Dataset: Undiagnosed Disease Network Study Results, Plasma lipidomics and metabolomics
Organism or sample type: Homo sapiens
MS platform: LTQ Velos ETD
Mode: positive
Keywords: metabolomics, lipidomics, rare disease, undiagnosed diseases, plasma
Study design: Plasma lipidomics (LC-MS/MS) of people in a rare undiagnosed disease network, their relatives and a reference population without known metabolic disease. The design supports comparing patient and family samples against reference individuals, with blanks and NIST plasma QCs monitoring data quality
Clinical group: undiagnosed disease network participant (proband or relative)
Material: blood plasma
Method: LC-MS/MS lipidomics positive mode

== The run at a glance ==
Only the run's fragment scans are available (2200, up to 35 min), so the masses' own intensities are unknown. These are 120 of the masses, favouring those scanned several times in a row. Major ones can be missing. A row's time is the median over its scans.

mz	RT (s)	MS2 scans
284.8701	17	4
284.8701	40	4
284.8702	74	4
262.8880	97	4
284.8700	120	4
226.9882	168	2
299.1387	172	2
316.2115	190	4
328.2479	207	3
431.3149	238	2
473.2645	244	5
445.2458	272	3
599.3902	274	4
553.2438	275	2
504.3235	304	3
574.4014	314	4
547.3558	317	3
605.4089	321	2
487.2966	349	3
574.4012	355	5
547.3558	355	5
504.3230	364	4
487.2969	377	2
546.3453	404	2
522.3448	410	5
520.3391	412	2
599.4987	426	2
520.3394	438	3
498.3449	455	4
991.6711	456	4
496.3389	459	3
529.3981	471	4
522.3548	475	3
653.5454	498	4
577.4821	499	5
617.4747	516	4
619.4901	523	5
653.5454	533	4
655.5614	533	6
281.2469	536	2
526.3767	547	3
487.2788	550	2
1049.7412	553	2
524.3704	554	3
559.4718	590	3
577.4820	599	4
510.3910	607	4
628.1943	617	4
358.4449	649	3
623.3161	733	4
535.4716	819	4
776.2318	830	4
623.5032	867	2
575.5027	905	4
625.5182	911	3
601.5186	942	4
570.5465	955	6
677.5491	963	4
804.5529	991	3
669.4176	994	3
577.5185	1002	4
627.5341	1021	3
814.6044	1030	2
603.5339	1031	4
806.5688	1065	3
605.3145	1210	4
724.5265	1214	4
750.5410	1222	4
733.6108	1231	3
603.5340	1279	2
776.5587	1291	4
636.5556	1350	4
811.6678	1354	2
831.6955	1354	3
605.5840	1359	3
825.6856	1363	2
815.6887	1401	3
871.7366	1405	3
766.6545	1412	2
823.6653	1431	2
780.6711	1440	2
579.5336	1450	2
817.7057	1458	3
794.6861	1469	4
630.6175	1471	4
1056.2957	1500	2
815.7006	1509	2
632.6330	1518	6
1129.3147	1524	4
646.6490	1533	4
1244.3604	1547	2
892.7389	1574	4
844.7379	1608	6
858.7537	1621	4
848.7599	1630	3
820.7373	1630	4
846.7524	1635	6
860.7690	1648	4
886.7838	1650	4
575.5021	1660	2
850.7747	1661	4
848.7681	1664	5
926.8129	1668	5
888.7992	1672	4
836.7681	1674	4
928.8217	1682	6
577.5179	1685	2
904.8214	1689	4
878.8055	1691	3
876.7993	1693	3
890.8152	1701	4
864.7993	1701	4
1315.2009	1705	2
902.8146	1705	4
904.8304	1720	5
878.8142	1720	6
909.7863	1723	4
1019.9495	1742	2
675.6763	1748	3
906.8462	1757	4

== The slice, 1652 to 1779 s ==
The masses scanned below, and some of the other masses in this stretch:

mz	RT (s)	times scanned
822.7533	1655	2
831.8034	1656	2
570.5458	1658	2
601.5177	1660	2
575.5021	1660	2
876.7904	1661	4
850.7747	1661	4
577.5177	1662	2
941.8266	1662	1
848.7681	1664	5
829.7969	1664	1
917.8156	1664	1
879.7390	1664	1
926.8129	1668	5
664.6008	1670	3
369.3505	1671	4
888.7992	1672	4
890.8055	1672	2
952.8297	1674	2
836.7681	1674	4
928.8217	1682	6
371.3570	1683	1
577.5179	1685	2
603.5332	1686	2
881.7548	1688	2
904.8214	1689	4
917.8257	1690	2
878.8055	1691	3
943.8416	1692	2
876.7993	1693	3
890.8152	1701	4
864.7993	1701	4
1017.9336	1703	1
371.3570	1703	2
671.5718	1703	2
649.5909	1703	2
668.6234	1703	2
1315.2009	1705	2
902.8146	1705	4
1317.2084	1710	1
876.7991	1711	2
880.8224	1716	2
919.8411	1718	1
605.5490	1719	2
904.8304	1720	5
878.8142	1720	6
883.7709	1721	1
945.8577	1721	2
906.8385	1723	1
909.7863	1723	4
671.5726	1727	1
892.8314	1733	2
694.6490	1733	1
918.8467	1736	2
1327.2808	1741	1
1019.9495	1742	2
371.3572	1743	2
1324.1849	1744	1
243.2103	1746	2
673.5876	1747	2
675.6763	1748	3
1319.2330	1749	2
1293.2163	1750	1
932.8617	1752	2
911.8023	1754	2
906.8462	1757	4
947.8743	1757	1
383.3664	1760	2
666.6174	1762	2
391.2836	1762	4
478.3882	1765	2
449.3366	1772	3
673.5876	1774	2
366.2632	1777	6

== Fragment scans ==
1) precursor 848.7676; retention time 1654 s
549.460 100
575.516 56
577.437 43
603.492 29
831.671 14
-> Tentative composition C53H102NO6+. A better scan would help confirm this. Some main peaks are unassigned, so the spectrum may be mixed.

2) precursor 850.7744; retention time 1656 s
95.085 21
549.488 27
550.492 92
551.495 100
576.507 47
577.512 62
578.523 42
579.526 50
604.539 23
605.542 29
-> The ion is C53H102NO6+. The selected precursor is its M+2 isotope peak.

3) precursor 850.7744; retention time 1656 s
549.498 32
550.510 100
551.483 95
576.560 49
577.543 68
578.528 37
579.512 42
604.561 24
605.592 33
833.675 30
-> Tentative composition C53H102NO6+. The selected precursor is its M+2 isotope peak.

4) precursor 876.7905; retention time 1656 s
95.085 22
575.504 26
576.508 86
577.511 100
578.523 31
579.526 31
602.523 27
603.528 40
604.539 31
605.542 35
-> Tentative composition C55H104NO6+. The selected precursor is its M+2 isotope peak.

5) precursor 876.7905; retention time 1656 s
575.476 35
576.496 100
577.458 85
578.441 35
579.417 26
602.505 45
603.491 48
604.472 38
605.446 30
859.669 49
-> Tentative composition C55H104NO6+. The selected precursor is its M+2 isotope peak.

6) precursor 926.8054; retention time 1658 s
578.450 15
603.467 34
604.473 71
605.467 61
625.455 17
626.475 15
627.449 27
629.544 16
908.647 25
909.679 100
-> Tentative composition C59H106NO6+. The selected precursor is its M+2 isotope peak.

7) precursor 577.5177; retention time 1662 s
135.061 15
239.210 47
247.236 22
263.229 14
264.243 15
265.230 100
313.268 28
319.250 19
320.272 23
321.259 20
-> The ion is C37H69O4+. A better scan would help confirm this. Some main peaks are unassigned, so the spectrum may be mixed.

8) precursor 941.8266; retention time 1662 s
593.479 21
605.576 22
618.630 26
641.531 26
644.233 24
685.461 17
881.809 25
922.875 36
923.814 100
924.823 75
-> Tentative composition C59H109N2O6+. Another ion of the same compound would help confirm this. Estimated probability 0.74.
Annotated peaks:
924.823 C59H108N2O5+•
923.814 C59H107N2O5+ (loss of H2O)
881.809 C57H105N2O4+ (loss of C2H4O2)
605.576 C42H73N2+
593.479 C36H65O6+

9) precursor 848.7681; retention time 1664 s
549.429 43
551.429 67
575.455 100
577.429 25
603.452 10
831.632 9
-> The ion is C53H102NO6+. A better scan would help confirm this. Some main peaks are unassigned, so the spectrum may be mixed.

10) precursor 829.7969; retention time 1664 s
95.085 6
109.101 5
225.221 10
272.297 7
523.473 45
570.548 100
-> Small ions: 109.101 C8H13+, 95.085 C7H11+. Formula: undetermined. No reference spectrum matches.

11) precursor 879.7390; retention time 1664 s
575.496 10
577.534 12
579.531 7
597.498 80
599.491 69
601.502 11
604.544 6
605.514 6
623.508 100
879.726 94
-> The ion is C55H100NaO6+. A better scan would help confirm this. Some main peaks are unassigned, so the spectrum may be mixed.

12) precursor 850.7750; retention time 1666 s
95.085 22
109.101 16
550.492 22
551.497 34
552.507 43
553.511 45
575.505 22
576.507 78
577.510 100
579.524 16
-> The ion is C53H102NO6+. The selected precursor is its M+2 isotope peak.

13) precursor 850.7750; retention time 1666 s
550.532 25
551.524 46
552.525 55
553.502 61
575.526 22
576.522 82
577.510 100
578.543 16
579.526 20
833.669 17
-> The ion is C53H102NO6+. The selected precursor is its M+2 isotope peak.

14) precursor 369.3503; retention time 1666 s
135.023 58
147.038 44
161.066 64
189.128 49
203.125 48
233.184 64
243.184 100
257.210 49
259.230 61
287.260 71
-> The ion is C27H45+. A better scan would help confirm this. Some main peaks are unassigned, so the spectrum may be mixed.

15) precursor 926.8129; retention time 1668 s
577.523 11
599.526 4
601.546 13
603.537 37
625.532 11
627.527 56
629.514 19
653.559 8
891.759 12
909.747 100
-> The ion is C59H108NO6+. A better scan would help confirm this.

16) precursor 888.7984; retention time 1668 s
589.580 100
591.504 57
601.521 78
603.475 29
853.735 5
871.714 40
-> Tentative composition C56H106NO6+. Estimated probability 0.81.
Annotated peaks:
601.521 C39H69O4+

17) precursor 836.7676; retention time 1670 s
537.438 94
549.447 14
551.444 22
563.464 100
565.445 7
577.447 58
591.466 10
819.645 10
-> Tentative composition C52H102NO6+. Some main peaks are unassigned, so the spectrum may be mixed.

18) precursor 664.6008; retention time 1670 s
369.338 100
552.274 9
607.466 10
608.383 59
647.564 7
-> Tentative composition C45H78NO2+. A better scan would help confirm this. Estimated probability 0.79.
Annotated peaks:
369.338 C26H43N+•

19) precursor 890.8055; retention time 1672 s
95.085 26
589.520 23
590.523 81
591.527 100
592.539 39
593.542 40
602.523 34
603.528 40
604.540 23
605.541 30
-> Tentative composition C56H106NO6+. The selected precursor is its M+2 isotope peak.

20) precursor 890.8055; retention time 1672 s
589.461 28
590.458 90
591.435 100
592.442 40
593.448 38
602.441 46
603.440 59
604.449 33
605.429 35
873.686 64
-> Tentative composition C56H106NO6+. The selected precursor is its M+2 isotope peak.

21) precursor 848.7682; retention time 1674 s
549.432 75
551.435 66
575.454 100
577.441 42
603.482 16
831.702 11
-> The ion is C53H102NO6+. A better scan would help confirm this. Some main peaks are unassigned, so the spectrum may be mixed.

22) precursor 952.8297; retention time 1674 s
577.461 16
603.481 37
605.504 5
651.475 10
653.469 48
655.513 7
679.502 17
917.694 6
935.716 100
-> Tentative composition C61H110NO6+. Some main peaks are unassigned, so the spectrum may be mixed.

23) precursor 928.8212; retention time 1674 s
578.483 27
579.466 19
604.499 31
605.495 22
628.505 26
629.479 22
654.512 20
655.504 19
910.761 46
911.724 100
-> The ion is C59H108NO6+. The selected precursor is its M+2 isotope peak.

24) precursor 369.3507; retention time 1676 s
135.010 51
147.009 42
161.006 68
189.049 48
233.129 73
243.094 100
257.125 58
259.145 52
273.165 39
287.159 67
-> The ion is C27H45+. A better scan would help confirm this. Some main peaks are unassigned, so the spectrum may be mixed.

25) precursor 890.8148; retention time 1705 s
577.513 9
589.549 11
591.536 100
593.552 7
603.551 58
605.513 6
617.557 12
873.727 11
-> C56H108NO6+; most likely C56H104O6 as [M+NH4]+. No structure assigned. Estimated probability 0.98. Class: Glycerolipids.
Annotated peaks:
605.513 C38H69O5+
593.552 C38H73O4+
591.536 C38H71O4+

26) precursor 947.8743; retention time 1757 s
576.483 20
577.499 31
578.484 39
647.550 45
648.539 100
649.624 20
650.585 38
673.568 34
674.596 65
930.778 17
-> Tentative composition C59H115N2O6+. A better scan would help confirm this.

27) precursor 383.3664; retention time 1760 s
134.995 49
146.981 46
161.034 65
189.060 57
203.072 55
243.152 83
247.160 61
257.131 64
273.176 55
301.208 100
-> The ion is C28H47+. A better scan would help confirm this. Some main peaks are unassigned, so the spectrum may be mixed.

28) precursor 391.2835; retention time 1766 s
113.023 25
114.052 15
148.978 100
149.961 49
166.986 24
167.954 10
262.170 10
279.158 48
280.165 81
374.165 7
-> C24H39O4+; most likely C24H38O4 as [M+H]+. No structure assigned. Some main peaks are unassigned, so the spectrum may be mixed.

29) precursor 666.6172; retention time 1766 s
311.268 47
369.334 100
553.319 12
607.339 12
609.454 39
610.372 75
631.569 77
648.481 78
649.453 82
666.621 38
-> Tentative composition C45H80NO2+. A better scan would help confirm this. Some main peaks are unassigned, so the spectrum may be mixed.

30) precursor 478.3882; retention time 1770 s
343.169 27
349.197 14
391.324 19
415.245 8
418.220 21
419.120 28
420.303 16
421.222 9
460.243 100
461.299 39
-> Tentative composition C29H52NO4+. Some main peaks are unassigned, so the spectrum may be mixed.

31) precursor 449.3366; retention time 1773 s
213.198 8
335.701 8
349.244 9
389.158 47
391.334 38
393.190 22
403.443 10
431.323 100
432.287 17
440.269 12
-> Tentative composition C26H45N2O4+. A better scan would help confirm this.

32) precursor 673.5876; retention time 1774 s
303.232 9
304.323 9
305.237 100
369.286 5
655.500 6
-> The ion is C45H78NaO2+. A better scan would help confirm this. Some main peaks are unassigned, so the spectrum may be mixed.

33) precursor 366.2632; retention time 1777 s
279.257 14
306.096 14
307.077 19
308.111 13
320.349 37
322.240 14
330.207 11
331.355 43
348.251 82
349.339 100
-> Tentative composition C21H36NO4+. Some main peaks are unassigned, so the spectrum may be mixed.

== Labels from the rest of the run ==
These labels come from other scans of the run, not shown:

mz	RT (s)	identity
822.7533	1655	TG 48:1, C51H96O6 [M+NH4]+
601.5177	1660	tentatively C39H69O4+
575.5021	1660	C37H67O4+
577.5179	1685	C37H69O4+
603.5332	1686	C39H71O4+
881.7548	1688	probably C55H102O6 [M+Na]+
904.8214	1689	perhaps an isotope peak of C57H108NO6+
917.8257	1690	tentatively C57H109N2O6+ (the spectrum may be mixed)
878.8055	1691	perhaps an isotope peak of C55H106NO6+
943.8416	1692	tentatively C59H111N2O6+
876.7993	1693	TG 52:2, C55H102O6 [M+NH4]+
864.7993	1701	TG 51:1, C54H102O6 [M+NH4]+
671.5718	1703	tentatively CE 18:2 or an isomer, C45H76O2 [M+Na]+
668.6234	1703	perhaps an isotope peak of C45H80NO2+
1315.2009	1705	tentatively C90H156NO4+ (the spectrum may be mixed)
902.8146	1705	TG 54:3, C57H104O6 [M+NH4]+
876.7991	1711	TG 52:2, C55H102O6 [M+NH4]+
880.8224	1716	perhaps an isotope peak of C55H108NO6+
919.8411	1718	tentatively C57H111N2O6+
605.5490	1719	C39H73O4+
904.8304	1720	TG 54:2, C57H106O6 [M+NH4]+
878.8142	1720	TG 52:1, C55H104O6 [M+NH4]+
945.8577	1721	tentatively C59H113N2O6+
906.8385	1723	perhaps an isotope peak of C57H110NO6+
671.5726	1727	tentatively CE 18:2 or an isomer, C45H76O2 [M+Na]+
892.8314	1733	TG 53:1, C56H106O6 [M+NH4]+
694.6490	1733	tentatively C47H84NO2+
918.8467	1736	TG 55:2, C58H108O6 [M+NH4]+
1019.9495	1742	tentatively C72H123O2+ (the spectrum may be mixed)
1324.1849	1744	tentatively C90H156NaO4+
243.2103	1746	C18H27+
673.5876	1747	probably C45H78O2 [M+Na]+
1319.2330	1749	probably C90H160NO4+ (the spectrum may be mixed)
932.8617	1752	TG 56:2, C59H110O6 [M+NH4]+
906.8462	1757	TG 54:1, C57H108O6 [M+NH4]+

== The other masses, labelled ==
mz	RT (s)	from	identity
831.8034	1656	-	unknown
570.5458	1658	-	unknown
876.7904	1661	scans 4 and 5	perhaps an isotope peak of C55H104NO6+
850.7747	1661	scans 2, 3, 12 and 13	perhaps an isotope peak of C53H102NO6+
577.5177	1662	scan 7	probably C37H69O4+ (the spectrum may be mixed)
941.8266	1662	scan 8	tentatively C59H109N2O6+
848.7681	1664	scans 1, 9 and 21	tentatively C53H102NO6+ (the spectrum may be mixed)
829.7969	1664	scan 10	unknown
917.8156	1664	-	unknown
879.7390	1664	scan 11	probably C55H100NaO6+ (the spectrum may be mixed)
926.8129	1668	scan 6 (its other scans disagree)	perhaps an isotope peak of C59H106NO6+
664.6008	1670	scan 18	tentatively C45H78NO2+
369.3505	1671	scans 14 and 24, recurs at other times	probably C27H45+ (the spectrum may be mixed) (perhaps background, or a peak's tail)
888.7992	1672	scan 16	tentatively C56H106NO6+
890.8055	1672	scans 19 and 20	perhaps an isotope peak of C56H106NO6+
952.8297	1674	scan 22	tentatively C61H110NO6+ (the spectrum may be mixed)
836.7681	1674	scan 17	tentatively C52H102NO6+ (the spectrum may be mixed)
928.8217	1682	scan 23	perhaps an isotope peak of C59H108NO6+
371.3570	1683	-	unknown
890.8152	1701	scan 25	probably C56H104O6 [M+NH4]+
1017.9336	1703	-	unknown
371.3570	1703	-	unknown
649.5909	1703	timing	probably [M+H]+ of the molecule that gives 671.5718 (tentatively CE 18:2 or an isomer)
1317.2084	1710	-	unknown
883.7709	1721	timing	probably [M+Na]+ of the molecule that gives 878.8142 (TG 52:1)
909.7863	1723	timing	probably [M+Na]+ of the molecule that gives 904.8304 (TG 54:2)
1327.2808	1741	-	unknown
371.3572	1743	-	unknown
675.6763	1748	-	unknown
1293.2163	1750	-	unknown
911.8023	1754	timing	probably [M+Na]+ of the molecule that gives 906.8462 (TG 54:1)
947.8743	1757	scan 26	tentatively C59H115N2O6+
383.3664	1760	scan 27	probably C28H47+ (the spectrum may be mixed)
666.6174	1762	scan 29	tentatively C45H80NO2+ (the spectrum may be mixed)
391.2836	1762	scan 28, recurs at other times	probably C24H38O4 [M+H]+ (the spectrum may be mixed) (perhaps background, or a peak's tail)
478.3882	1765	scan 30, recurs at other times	tentatively C29H52NO4+ (the spectrum may be mixed) (perhaps background, or a peak's tail)
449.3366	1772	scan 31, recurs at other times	tentatively C26H45N2O4+ (perhaps background, or a peak's tail)
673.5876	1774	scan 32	probably C45H78NaO2+ (the spectrum may be mixed)
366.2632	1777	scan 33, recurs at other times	tentatively C21H36NO4+ (the spectrum may be mixed) (perhaps background, or a peak's tail)

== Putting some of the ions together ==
- At 1703 s, 2 masses probably come from one molecule, tentatively CE 18:2 or an isomer (C45H76O2): 671.5718 [M+Na]+ and 649.5909 [M+H]+.
- At 1720 s, 2 masses probably come from one molecule, TG 54:2 (C57H106O6): 904.8304 [M+NH4]+ and 909.7863 [M+Na]+.
- At 1720 s, 2 masses probably come from one molecule, TG 52:1 (C55H104O6): 878.8142 [M+NH4]+ and 883.7709 [M+Na]+.
- At 1757 s, 2 masses probably come from one molecule, TG 54:1 (C57H108O6): 906.8462 [M+NH4]+ and 911.8023 [M+Na]+.